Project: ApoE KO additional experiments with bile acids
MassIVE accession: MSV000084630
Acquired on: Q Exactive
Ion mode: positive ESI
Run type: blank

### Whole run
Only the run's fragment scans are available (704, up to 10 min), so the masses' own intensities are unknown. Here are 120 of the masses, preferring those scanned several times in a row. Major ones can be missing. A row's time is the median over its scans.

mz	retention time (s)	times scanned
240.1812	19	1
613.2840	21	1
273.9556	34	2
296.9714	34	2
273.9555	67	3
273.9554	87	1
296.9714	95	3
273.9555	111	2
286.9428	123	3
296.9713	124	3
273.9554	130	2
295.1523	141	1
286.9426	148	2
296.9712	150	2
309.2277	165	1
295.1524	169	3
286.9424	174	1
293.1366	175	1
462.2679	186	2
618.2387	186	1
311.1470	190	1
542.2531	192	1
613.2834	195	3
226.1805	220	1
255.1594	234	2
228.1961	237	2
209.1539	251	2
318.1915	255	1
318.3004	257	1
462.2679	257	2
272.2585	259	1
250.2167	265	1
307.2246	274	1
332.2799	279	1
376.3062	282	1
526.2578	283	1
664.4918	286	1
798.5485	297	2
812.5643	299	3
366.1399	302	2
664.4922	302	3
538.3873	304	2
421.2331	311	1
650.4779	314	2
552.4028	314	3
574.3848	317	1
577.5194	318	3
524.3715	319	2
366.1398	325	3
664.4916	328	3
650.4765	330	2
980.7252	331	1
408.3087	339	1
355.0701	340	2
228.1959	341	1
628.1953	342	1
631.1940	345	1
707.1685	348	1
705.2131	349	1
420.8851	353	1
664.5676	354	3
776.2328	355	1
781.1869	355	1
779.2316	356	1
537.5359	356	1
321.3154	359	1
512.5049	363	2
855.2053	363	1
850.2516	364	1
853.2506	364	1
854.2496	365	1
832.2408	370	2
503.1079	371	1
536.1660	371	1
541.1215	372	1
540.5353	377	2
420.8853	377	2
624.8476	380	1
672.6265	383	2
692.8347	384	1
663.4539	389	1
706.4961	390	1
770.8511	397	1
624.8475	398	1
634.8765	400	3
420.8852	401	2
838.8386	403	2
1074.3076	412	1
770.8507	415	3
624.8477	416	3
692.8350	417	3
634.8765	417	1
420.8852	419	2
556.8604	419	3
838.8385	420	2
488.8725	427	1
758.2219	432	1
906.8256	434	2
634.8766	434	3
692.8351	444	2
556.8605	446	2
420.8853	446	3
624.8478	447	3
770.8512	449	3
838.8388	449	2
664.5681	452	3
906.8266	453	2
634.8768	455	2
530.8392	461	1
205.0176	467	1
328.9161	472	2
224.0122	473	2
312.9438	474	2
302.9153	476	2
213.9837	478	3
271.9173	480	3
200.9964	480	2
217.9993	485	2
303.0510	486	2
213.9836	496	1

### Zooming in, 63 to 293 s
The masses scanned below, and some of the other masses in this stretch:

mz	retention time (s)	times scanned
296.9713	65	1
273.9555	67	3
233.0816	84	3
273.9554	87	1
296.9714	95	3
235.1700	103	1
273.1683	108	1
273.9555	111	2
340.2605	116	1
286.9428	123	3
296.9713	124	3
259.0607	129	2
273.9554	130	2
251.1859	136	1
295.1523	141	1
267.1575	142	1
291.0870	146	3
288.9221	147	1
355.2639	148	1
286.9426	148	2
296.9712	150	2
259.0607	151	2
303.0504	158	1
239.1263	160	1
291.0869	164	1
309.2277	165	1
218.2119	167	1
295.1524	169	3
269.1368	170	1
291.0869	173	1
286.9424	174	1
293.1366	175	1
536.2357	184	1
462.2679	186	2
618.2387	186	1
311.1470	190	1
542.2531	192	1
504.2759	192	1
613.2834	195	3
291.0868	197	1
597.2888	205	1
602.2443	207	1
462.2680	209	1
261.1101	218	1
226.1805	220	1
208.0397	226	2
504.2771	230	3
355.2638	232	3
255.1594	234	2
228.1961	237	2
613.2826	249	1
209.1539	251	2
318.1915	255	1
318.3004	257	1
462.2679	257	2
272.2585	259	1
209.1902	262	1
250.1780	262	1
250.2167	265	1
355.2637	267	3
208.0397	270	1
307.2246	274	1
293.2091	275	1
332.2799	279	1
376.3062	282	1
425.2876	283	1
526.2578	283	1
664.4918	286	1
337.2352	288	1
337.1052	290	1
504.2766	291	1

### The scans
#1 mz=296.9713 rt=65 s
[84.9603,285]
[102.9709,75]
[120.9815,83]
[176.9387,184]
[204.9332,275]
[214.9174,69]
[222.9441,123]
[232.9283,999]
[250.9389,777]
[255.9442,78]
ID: Likely inorganic or metal-containing ion.

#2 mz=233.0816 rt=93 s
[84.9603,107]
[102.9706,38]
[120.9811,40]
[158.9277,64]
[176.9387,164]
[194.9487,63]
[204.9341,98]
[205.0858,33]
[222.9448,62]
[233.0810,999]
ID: Precursor loses CO to 205.0858.

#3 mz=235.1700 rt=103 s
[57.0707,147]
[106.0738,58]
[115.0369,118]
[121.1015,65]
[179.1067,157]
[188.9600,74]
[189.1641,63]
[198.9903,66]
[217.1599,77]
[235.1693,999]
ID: Ion C15H23O2+, likely [M+H]+ of C15H22O2; structure open.
Assigned peaks:
m/z 235.1693 C15H23O2+ (precursor)
m/z 217.1599 C15H21O+ loss of H2O
m/z 189.1641 C14H21+ loss of CH2O2
m/z 179.1067 C11H15O2+ loss of C4H8
m/z 121.1015 C9H13+ loss of C6H10O2
m/z 57.0707 C4H9+ loss of C11H14O2
Ranked candidates for C15H22O2 [M+H]+:
3,5-Ditert-butyl-4-hydroxybenzaldehyde, CC(C)(C)c1cc(C=O)cc(C(C)(C)C)c1O: 0.09
4-[(4-tert-butylcyclohexen-1-yl)methyl]-2H-furan-5-one, CC(C)(C)C1CC=C(CC2=CCOC2=O)CC1: 0.03
not listed: 0.88

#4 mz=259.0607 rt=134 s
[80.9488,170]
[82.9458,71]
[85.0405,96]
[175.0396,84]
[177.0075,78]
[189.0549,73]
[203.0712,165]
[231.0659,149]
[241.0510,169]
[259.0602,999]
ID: Composition C14H11O5+; not identified further.
Assigned peaks:
m/z 259.0602 C14H11O5+ (precursor)
m/z 241.0510 C14H9O4+ loss of H2O
m/z 231.0659 C13H11O4+ loss of CO
m/z 203.0712 C12H11O3+ loss of C2O2
m/z 189.0549 C11H9O3+ loss of C3H2O2
m/z 175.0396 C10H7O3+ loss of C4H4O2

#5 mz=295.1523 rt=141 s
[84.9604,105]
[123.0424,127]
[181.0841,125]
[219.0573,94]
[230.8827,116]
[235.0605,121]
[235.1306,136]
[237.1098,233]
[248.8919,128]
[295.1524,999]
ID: Ion formula probably C14H24NaO5+.

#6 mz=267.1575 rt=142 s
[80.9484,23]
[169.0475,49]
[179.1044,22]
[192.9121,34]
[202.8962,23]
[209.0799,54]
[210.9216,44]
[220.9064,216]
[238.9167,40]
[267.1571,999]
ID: Composition C13H24NaO4+; not identified further. This scan alone may not settle the call.

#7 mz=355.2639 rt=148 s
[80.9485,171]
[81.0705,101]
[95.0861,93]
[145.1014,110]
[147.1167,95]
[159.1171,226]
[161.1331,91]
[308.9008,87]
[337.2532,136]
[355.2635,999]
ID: Ion C24H35O2+, likely [M+H-2H2O]+ of C24H38O4; structure open. Class: Steroids and steroid derivatives.
Assigned peaks:
m/z 355.2635 C24H35O2+ (precursor)
m/z 337.2532 C24H33O+ loss of H2O
m/z 161.1331 C12H17+ loss of C12H18O2
m/z 159.1171 C12H15+ loss of C12H20O2
m/z 147.1167 C11H15+
m/z 145.1014 C11H13+
m/z 95.0861 C7H11+
m/z 81.0705 C6H9+
Ranked candidates for C24H38O4 [M+H-2H2O]+:
CC(CCC(=O)O)C1CCC2C3CC(=O)C4CC(O)CCC4(C)C3CCC12C: 0.22
3a,7k-chenodeoxy-cholic-acid, CC(CCC(=O)O)C1CCC2C3C(=O)CC4CC(O)CCC4(C)C3CCC12C: 0.10
not listed: 0.68

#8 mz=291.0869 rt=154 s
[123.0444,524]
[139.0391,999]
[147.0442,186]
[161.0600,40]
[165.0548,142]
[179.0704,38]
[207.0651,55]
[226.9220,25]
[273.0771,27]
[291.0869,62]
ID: Neutral formula C15H14O6 ([M+H]+); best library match epicatechin, SMILES Oc1cc(O)c2c(c1)OC(c1ccc(O)c(O)c1)C(O)C2. The spectrum does not separate it from 3`,4,4`,5,7-Pentahydroxyflavan (Oc1cc(O)c2c(c1)OC(c1ccc(O)c(O)c1)CC2O). Compound class: Phenylpropanoids and polyketides > Flavonoids.
Assigned peaks:
m/z 291.0869 C15H15O6+ (precursor)
m/z 273.0771 C15H13O5+ loss of H2O
m/z 207.0651 C11H11O4+ loss of C4H4O2
m/z 179.0704 C10H11O3+ loss of C5H4O3
m/z 165.0548 C9H9O3+ loss of C6H6O3
m/z 161.0600 C10H9O2+ loss of C5H6O4
m/z 147.0442 C9H7O2+ loss of C6H8O4
m/z 139.0391 C7H7O3+ loss of C8H8O3
m/z 123.0444 C7H7O2+ loss of C8H8O4

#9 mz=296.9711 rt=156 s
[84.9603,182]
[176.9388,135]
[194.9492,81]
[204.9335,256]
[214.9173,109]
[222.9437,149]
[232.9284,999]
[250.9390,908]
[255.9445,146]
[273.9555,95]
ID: Likely inorganic or metal-containing ion.

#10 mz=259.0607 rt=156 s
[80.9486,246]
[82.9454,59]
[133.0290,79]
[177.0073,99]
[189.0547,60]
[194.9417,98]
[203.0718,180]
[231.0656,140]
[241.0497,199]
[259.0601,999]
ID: Composition C14H11O5+; not identified further.
Assigned peaks:
m/z 259.0601 C14H11O5+ (precursor)
m/z 241.0497 C14H9O4+ loss of H2O
m/z 231.0656 C13H11O4+ loss of CO
m/z 203.0718 C12H11O3+ loss of C2O2
m/z 189.0547 C11H9O3+ loss of C3H2O2
m/z 133.0290 C8H5O2+ loss of C6H6O3

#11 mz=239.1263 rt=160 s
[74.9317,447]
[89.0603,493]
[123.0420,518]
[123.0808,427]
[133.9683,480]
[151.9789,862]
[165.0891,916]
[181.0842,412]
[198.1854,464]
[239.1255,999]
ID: Ion formula probably C11H20NaO4+. This spectrum alone may not be enough to confirm it.
Assigned peaks:
m/z 239.1255 C11H20NaO4+ (precursor)
m/z 181.0842 C8H14NaO3+ loss of C3H6O
m/z 165.0891 C8H14NaO2+ loss of C3H6O2
m/z 123.0808 C8H11O+
m/z 123.0420 C5H8NaO2+ loss of C6H12O2
m/z 89.0603 C4H9O2+ loss of C7H11NaO2

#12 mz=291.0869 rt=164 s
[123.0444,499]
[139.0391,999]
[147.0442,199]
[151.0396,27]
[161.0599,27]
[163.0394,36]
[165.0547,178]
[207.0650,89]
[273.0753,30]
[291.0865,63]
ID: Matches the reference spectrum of epicatechin. Formula C15H14O6, ion [M+H]+, structure Oc1cc(O)c2c(c1)OC(c1ccc(O)c(O)c1)C(O)C2. Could also be 3`,4,4`,5,7-Pentahydroxyflavan (Oc1cc(O)c2c(c1)OC(c1ccc(O)c(O)c1)CC2O). Class: Phenylpropanoids and polyketides / Flavonoids.
Assigned peaks:
m/z 291.0865 C15H15O6+ (precursor)
m/z 273.0753 C15H13O5+ loss of H2O
m/z 207.0650 C11H11O4+ loss of C4H4O2
m/z 165.0547 C9H9O3+ loss of C6H6O3
m/z 163.0394 C9H7O3+ loss of C6H8O3
m/z 161.0599 C10H9O2+ loss of C5H6O4
m/z 151.0396 C8H7O3+ loss of C7H8O3
m/z 147.0442 C9H7O2+ loss of C6H8O4
m/z 139.0391 C7H7O3+ loss of C8H8O3
m/z 123.0444 C7H7O2+ loss of C8H8O4

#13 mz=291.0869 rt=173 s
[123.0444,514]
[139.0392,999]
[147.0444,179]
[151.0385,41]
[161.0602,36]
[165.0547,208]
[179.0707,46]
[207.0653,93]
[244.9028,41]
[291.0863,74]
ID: Neutral formula C15H14O6 ([M+H]+); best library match epicatechin, SMILES Oc1cc(O)c2c(c1)OC(c1ccc(O)c(O)c1)C(O)C2. Could also be 3`,4,4`,5,7-Pentahydroxyflavan (Oc1cc(O)c2c(c1)OC(c1ccc(O)c(O)c1)CC2O). (Phenylpropanoids and polyketides > Flavonoids).
Assigned peaks:
m/z 291.0863 C15H15O6+ (precursor)
m/z 207.0653 C11H11O4+ loss of C4H4O2
m/z 179.0707 C10H11O3+ loss of C5H4O3
m/z 165.0547 C9H9O3+ loss of C6H6O3
m/z 161.0602 C10H9O2+ loss of C5H6O4
m/z 151.0385 C8H7O3+ loss of C7H8O3
m/z 147.0444 C9H7O2+ loss of C6H8O4
m/z 139.0392 C7H7O3+ loss of C8H8O3
m/z 123.0444 C7H7O2+ loss of C8H8O4

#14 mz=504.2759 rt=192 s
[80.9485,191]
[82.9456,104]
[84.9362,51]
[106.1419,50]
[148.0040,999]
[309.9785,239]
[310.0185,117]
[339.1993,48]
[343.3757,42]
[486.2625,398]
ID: Ranked ion formulas (unconfirmed): C31H38NO5+, score 0.77.

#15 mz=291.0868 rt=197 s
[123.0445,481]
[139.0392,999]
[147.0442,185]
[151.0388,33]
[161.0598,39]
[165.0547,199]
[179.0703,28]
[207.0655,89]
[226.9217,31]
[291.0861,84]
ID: [M+H]+ of epicatechin (C15H14O6); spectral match. Oc1cc(O)c2c(c1)OC(c1ccc(O)c(O)c1)C(O)C2 Alternative with the same formula: 3`,4,4`,5,7-Pentahydroxyflavan (Oc1cc(O)c2c(c1)OC(c1ccc(O)c(O)c1)CC2O). Class: Phenylpropanoids and polyketides > Flavonoids.
Assigned peaks:
m/z 291.0861 C15H15O6+ (precursor)
m/z 207.0655 C11H11O4+ loss of C4H4O2
m/z 179.0703 C10H11O3+ loss of C5H4O3
m/z 165.0547 C9H9O3+ loss of C6H6O3
m/z 161.0598 C10H9O2+ loss of C5H6O4
m/z 151.0388 C8H7O3+ loss of C7H8O3
m/z 147.0442 C9H7O2+ loss of C6H8O4
m/z 139.0392 C7H7O3+ loss of C8H8O3
m/z 123.0445 C7H7O2+ loss of C8H8O4

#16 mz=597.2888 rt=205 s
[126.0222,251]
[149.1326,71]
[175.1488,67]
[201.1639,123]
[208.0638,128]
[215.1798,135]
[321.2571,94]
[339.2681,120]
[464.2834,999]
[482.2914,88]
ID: Likely Taurochenodeoxycholic acid 3-sulfate, CC(CCC(=O)NCCS(=O)(=O)O)C1CCC2C3C(O)CC4CC(OS(=O)(=O)O)CCC4(C)C3CCC12C or a close isomer (C26H45NO9S2, [M+NH4]+). Class: Steroids and steroid derivatives.
Assigned peaks:
m/z 339.2681 C24H35O+
m/z 215.1798 C16H23+
m/z 208.0638 C7H14NO4S+
m/z 201.1639 C15H21+
m/z 175.1488 C13H19+
m/z 149.1326 C11H17+
m/z 126.0222 C2H8NO3S+
Ranked candidates for C26H45NO9S2 [M+NH4]+:
Taurochenodeoxycholic acid 3-sulfate, CC(CCC(=O)NCCS(=O)(=O)O)C1CCC2C3C(O)CC4CC(OS(=O)(=O)O)CCC4(C)C3CCC12C: 0.37
Taurochenodeoxycholic acid 7-sulfate, CC(CCC(=O)NCCS(=O)(=O)O)C1CCC2C3C(OS(=O)(=O)O)CC4CC(O)CCC4(C)C3CCC12C: 0.12
taurodeoxycholic acid 3-sulfate, CC(CCC(=O)NCCS(=O)(=O)O)C1CCC2C3CCC4CC(OS(=O)(=O)O)CCC4(C)C3CC(O)C12C: 0.09
not listed: 0.42

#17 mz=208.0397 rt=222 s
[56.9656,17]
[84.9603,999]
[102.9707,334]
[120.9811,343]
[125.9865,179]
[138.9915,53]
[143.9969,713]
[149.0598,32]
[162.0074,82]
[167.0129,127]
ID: Likely calcium adduct ion: CaC7H10N3O2+.

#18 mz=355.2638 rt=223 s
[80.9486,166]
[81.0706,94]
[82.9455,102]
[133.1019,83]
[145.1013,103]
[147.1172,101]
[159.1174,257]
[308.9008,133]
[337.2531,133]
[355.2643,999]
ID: Composition C24H35O2+; not identified further. Class: Steroids and steroid derivatives.
Assigned peaks:
m/z 355.2643 C24H35O2+ (precursor)
m/z 337.2531 C24H33O+ loss of H2O
m/z 159.1174 C12H15+ loss of C12H20O2
m/z 147.1172 C11H15+
m/z 145.1013 C11H13+
m/z 133.1019 C10H13+
m/z 81.0706 C6H9+

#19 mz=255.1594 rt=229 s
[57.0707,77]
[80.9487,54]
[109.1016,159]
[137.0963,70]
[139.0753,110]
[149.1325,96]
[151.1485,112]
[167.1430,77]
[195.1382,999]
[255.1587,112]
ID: Composition C14H23O4+; not identified further.
Assigned peaks:
m/z 255.1587 C14H23O4+ (precursor)
m/z 195.1382 C12H19O2+ loss of C2H4O2
m/z 167.1430 C11H19O+ loss of C3H4O3
m/z 151.1485 C11H19+ loss of C3H4O4
m/z 149.1325 C11H17+ loss of C3H6O4
m/z 139.0753 C8H11O2+ loss of C6H12O2
m/z 137.0963 C9H13O+ loss of C5H10O3
m/z 109.1016 C8H13+ loss of C6H10O4
m/z 57.0707 C4H9+ loss of C10H14O4

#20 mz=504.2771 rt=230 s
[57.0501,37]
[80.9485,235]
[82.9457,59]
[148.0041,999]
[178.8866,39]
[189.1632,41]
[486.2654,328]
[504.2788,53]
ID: Ion C26H43NNaO5S+, likely [M+Na]+ of C26H43NO5S; structure open. Class: Steroids and steroid derivatives.
Assigned peaks:
m/z 504.2788 C26H43NNaO5S+ (precursor)
m/z 486.2654 C26H41NNaO4S+ loss of H2O
m/z 189.1632 C14H21+

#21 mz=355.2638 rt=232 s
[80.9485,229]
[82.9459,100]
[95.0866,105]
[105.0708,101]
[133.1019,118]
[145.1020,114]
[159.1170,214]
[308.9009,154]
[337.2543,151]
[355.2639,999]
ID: Composition C24H35O2+; not identified further. Class: Steroids and steroid derivatives.
Assigned peaks:
m/z 355.2639 C24H35O2+ (precursor)
m/z 337.2543 C24H33O+ loss of H2O
m/z 159.1170 C12H15+ loss of C12H20O2
m/z 145.1020 C11H13+
m/z 133.1019 C10H13+
m/z 105.0708 C8H9+
m/z 95.0866 C7H11+

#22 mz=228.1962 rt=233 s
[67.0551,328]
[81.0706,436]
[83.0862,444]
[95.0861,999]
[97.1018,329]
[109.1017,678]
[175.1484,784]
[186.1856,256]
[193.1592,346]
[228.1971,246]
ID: Composition C13H26NO2+; not identified further. Class: Fatty Acyls.
Assigned peaks:
m/z 228.1971 C13H26NO2+ (precursor)
m/z 193.1592 C13H21O+ loss of H2O + NH3
m/z 186.1856 C11H24NO+ loss of C2H2O
m/z 175.1484 C13H19+ loss of 2 H2O + NH3
m/z 109.1017 C8H13+ loss of C5H13NO2
m/z 97.1018 C7H13+ loss of C6H13NO2
m/z 95.0861 C7H11+ loss of C6H15NO2
m/z 83.0862 C6H11+ loss of C7H15NO2
m/z 81.0706 C6H9+ loss of C7H17NO2
m/z 67.0551 C5H7+ loss of C8H19NO2

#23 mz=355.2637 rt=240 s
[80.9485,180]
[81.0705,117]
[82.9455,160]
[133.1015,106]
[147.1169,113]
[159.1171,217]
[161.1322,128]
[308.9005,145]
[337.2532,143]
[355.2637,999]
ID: Composition C24H35O2+; not identified further. Class: Steroids and steroid derivatives.
Assigned peaks:
m/z 355.2637 C24H35O2+ (precursor)
m/z 337.2532 C24H33O+ loss of H2O
m/z 161.1322 C12H17+ loss of C12H18O2
m/z 159.1171 C12H15+ loss of C12H20O2
m/z 147.1169 C11H15+
m/z 133.1015 C10H13+
m/z 81.0705 C6H9+

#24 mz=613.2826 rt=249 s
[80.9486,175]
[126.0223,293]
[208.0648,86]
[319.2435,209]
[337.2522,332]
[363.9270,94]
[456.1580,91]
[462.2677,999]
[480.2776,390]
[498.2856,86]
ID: [M+NH4]+ of C26H45NO10S2; a weak lead is 3-Sulfocholyltaurine, CC(CCC(=O)NCCS(=O)(=O)O)C1CCC2C3C(O)CC4CC(OS(=O)(=O)O)CCC4(C)C3CC(O)C12C or something close to it. Class: Steroids and steroid derivatives.
Assigned peaks:
m/z 208.0648 C7H14NO4S+
m/z 126.0223 C2H8NO3S+
Ranked candidates for C26H45NO10S2 [M+NH4]+:
3-Sulfocholyltaurine, CC(CCC(=O)NCCS(=O)(=O)O)C1CCC2C3C(O)CC4CC(OS(=O)(=O)O)CCC4(C)C3CC(O)C12C: 0.24
CC(CCC(=O)NCCS(=O)(=O)O)C1CCC2C3C(OS(=O)(=O)O)CC4CC(O)CCC4(C)C3CC(O)C12C: 0.14
CC(CCC(=O)NCCS(=O)(=O)O)C1CCC2C3C(O)CC4CC(O)CCC4(C)C3CC(OS(=O)(=O)O)C12C (in silico): 0.03
not listed: 0.59

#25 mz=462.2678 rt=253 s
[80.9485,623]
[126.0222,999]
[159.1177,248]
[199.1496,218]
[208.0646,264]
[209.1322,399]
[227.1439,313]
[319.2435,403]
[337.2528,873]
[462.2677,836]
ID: Ion formula probably C26H40NO4S+.
Assigned peaks:
m/z 462.2677 C26H40NO4S+ (precursor)
m/z 337.2528 C24H33O+ loss of C2H7NO3S
m/z 319.2435 C24H31+
m/z 227.1439 C16H19O+
m/z 209.1322 C16H17+
m/z 208.0646 C7H14NO4S+
m/z 199.1496 C15H19+
m/z 159.1177 C12H15+
m/z 126.0222 C2H8NO3S+

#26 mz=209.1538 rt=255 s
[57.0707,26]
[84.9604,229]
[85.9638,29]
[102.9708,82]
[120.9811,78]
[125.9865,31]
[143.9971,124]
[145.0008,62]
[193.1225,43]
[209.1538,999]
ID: Ion formula probably C13H21O2+. This spectrum alone may not be enough to confirm it.

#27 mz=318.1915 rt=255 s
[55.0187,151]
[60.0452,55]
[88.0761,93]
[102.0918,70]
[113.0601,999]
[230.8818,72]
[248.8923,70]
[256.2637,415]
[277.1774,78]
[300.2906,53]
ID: Ion formula probably C15H28NO6+.
Assigned peaks:
m/z 113.0601 C6H9O2+
m/z 102.0918 C5H12NO+
m/z 88.0761 C4H10NO+
m/z 60.0452 C2H6NO+
m/z 55.0187 C3H3O+

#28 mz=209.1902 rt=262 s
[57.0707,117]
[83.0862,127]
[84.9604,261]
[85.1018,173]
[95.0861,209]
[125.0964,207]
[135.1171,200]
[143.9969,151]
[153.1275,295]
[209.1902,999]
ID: Composition C14H25O+; not identified further.
Assigned peaks:
m/z 209.1902 C14H25O+ (precursor)
m/z 153.1275 C10H17O+ loss of C4H8
m/z 135.1171 C10H15+ loss of C4H10O
m/z 125.0964 C8H13O+ loss of C6H12
m/z 95.0861 C7H11+ loss of C7H14O
m/z 85.1018 C6H13+ loss of C8H12O
m/z 83.0862 C6H11+ loss of C8H14O
m/z 57.0707 C4H9+ loss of C10H16O

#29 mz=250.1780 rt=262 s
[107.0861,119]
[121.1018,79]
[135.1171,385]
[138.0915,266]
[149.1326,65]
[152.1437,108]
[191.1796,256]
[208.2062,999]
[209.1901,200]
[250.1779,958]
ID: Ion formula probably C13H25NNaO2+. Another ion of the same compound would help confirm this.

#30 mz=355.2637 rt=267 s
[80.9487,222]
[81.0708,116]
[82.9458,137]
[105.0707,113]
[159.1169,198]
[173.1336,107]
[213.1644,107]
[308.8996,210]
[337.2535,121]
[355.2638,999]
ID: Ion C24H35O2+, likely [M+H-2H2O]+ of C24H38O4; structure open. Class: Steroids and steroid derivatives.
Assigned peaks:
m/z 355.2638 C24H35O2+ (precursor)
m/z 337.2535 C24H33O+ loss of H2O
m/z 213.1644 C16H21+ loss of C8H14O2
m/z 173.1336 C13H17+ loss of C11H18O2
m/z 159.1169 C12H15+ loss of C12H20O2
m/z 105.0707 C8H9+
m/z 81.0708 C6H9+
Ranked candidates for C24H38O4 [M+H-2H2O]+:
CC(CCC(=O)O)C1CCC2C3CC(=O)C4CC(O)CCC4(C)C3CCC12C: 0.17
3beta,7beta-Dihydroxychol-5-en-24-oic Acid, CC(CCC(=O)O)C1CCC2C3C(O)C=C4CC(O)CCC4(C)C3CCC12C: 0.16
not listed: 0.67

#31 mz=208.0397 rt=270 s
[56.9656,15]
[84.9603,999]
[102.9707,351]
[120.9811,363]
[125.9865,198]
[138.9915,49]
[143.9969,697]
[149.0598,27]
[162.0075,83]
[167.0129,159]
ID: Likely calcium adduct ion: CaC7H10N3O2+.

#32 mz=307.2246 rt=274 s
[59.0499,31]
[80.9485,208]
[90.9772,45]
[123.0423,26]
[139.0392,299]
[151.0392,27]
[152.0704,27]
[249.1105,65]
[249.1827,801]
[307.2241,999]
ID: Ion formula probably C17H32NaO3+.
Assigned peaks:
m/z 307.2241 C17H32NaO3+ (precursor)
m/z 249.1827 C14H26NaO2+ loss of C3H6O

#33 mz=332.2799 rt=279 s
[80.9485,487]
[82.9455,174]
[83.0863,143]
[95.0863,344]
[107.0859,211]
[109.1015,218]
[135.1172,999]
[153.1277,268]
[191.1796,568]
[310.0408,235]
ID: Ion C18H38NO4+, likely [M+NH4]+ of C18H34O4; structure open.
Assigned peaks:
m/z 153.1277 C10H17O+
m/z 135.1172 C10H15+
m/z 109.1015 C8H13+
m/z 107.0859 C8H11+
m/z 95.0863 C7H11+
m/z 83.0863 C6H11+
Ranked candidates for C18H34O4 [M+NH4]+:
CC(C)CC(C)(C#CC(C)(CC(C)C)OCCO)OCCO: 0.29
not listed: 0.71

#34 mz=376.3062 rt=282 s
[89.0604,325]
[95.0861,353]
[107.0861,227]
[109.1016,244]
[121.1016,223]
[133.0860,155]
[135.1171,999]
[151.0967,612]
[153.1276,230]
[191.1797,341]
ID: Ion C20H42NO5+, likely [M+NH4]+ of C20H38O5; structure open.
Assigned peaks:
m/z 191.1797 C14H23+
m/z 153.1276 C10H17O+
m/z 151.0967 C6H15O4+
m/z 135.1171 C10H15+
m/z 121.1016 C9H13+
m/z 109.1016 C8H13+
m/z 107.0861 C8H11+
m/z 95.0861 C7H11+

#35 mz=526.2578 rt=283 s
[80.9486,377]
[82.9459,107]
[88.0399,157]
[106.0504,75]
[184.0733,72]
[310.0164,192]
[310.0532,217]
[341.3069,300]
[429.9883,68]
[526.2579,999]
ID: By mass alone: 106.0504 C3H8NO3+, 88.0399 C3H6NO2+.

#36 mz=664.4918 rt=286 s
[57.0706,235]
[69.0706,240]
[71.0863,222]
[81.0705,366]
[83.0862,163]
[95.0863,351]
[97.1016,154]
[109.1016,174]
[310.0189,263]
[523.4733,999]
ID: Fragments are those of a phosphatidylethanolamine. Mass fits PE 30:0, C35H70NO8P, as [M+H]+.
Assigned peaks:
m/z 523.4733 C33H63O4+ loss of C2H8NO4P
m/z 109.1016 C8H13+
m/z 97.1016 C7H13+
m/z 95.0863 C7H11+
m/z 83.0862 C6H11+
m/z 81.0705 C6H9+
m/z 71.0863 C5H11+
m/z 69.0706 C5H9+
m/z 57.0706 C4H9+

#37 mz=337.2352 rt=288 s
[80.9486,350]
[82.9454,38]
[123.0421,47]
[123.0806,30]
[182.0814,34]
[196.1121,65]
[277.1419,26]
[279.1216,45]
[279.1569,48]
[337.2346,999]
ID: No confident match or formula.

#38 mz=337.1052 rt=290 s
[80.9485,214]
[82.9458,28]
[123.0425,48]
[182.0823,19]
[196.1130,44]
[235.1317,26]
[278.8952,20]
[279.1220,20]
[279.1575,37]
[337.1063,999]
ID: Ion formula probably C18H18NaO5+. This scan alone may not settle the call.

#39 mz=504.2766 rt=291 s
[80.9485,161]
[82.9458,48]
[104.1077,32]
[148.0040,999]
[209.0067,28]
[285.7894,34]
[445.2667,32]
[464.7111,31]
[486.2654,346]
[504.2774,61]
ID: Ion C26H43NNaO5S+, likely [M+Na]+ of C26H43NO5S; structure open. Class: Steroids and steroid derivatives.
Assigned peaks:
m/z 504.2774 C26H43NNaO5S+ (precursor)
m/z 486.2654 C26H41NNaO4S+ loss of H2O

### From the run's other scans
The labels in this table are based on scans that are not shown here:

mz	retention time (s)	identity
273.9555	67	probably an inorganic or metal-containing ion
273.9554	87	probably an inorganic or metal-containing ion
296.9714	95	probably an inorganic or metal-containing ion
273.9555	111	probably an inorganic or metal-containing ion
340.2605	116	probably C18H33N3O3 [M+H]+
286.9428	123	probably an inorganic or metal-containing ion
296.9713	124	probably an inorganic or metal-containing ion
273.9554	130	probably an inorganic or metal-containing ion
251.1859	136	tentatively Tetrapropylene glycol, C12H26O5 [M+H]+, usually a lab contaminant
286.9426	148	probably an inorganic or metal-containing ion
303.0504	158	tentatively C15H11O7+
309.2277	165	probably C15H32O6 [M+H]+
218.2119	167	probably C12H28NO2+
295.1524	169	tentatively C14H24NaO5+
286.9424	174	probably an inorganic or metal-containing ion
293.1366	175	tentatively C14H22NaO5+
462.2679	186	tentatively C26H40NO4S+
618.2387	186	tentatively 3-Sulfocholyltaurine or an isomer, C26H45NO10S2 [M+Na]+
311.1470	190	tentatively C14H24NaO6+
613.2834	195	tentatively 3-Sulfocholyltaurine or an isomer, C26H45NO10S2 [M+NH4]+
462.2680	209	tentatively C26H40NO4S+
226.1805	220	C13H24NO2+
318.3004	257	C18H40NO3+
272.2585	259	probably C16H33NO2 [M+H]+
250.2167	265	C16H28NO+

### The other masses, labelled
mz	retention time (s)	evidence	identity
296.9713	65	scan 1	probably an inorganic or metal-containing ion
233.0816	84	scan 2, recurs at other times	no label (perhaps background, or a peak's tail)
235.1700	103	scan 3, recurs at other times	probably C15H22O2 [M+H]+ (perhaps background, or a peak's tail)
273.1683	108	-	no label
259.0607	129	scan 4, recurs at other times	C14H11O5+ (perhaps background, or a peak's tail)
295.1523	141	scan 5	tentatively C14H24NaO5+
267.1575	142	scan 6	probably C13H24NaO4+
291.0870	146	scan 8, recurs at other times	putatively epicatechin or an isomer, C15H14O6 [M+H]+ (perhaps background, or a peak's tail)
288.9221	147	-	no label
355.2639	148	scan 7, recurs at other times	probably C24H38O4 [M+H-2H2O]+ (perhaps background, or a peak's tail)
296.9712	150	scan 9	probably an inorganic or metal-containing ion
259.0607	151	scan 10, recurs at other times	C14H11O5+ (perhaps background, or a peak's tail)
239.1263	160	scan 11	tentatively C11H20NaO4+
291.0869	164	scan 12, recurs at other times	putatively epicatechin or an isomer, C15H14O6 [M+H]+ (perhaps background, or a peak's tail)
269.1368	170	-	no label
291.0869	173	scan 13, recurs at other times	putatively epicatechin or an isomer, C15H14O6 [M+H]+ (perhaps background, or a peak's tail)
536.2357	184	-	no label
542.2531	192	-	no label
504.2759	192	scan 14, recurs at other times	no label (perhaps background, or a peak's tail)
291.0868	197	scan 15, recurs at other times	putatively epicatechin or an isomer, C15H14O6 [M+H]+ (perhaps background, or a peak's tail)
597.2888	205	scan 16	likely Taurochenodeoxycholic acid 3-sulfate or an isomer, C26H45NO9S2 [M+NH4]+
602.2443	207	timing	probably [M+Na]+ of the molecule that gives 597.2888 (likely Taurochenodeoxycholic acid 3-sulfate or an isomer)
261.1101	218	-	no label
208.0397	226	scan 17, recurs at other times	probably a calcium adduct ion (perhaps background, or a peak's tail)
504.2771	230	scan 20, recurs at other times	probably C26H43NO5S [M+Na]+ (perhaps background, or a peak's tail)
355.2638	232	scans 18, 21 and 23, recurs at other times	C24H35O2+ (perhaps background, or a peak's tail)
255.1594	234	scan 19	C14H23O4+
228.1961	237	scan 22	C13H26NO2+
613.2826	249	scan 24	tentatively 3-Sulfocholyltaurine or an isomer, C26H45NO10S2 [M+NH4]+
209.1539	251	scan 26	tentatively C13H21O2+
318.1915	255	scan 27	tentatively C15H28NO6+
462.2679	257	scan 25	tentatively C26H40NO4S+
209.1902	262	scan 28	C14H25O+
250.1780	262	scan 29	tentatively C13H25NNaO2+
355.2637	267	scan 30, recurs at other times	probably C24H38O4 [M+H-2H2O]+ (perhaps background, or a peak's tail)
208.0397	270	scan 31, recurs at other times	probably a calcium adduct ion (perhaps background, or a peak's tail)
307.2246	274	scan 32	tentatively C17H32NaO3+
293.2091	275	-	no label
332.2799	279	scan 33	probably C18H34O4 [M+NH4]+
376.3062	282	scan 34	probably C20H38O5 [M+NH4]+
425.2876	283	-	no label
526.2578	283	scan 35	no label
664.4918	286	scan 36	PE 30:0, C35H70NO8P [M+H]+
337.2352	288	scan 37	no label
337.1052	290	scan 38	tentatively C18H18NaO5+
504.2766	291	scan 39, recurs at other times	probably C26H43NO5S [M+Na]+ (perhaps background, or a peak's tail)

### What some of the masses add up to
- At 205 s, 2 masses probably come from one molecule, likely Taurochenodeoxycholic acid 3-sulfate or an isomer (C26H45NO9S2): 597.2888 [M+NH4]+ and 602.2443 [M+Na]+.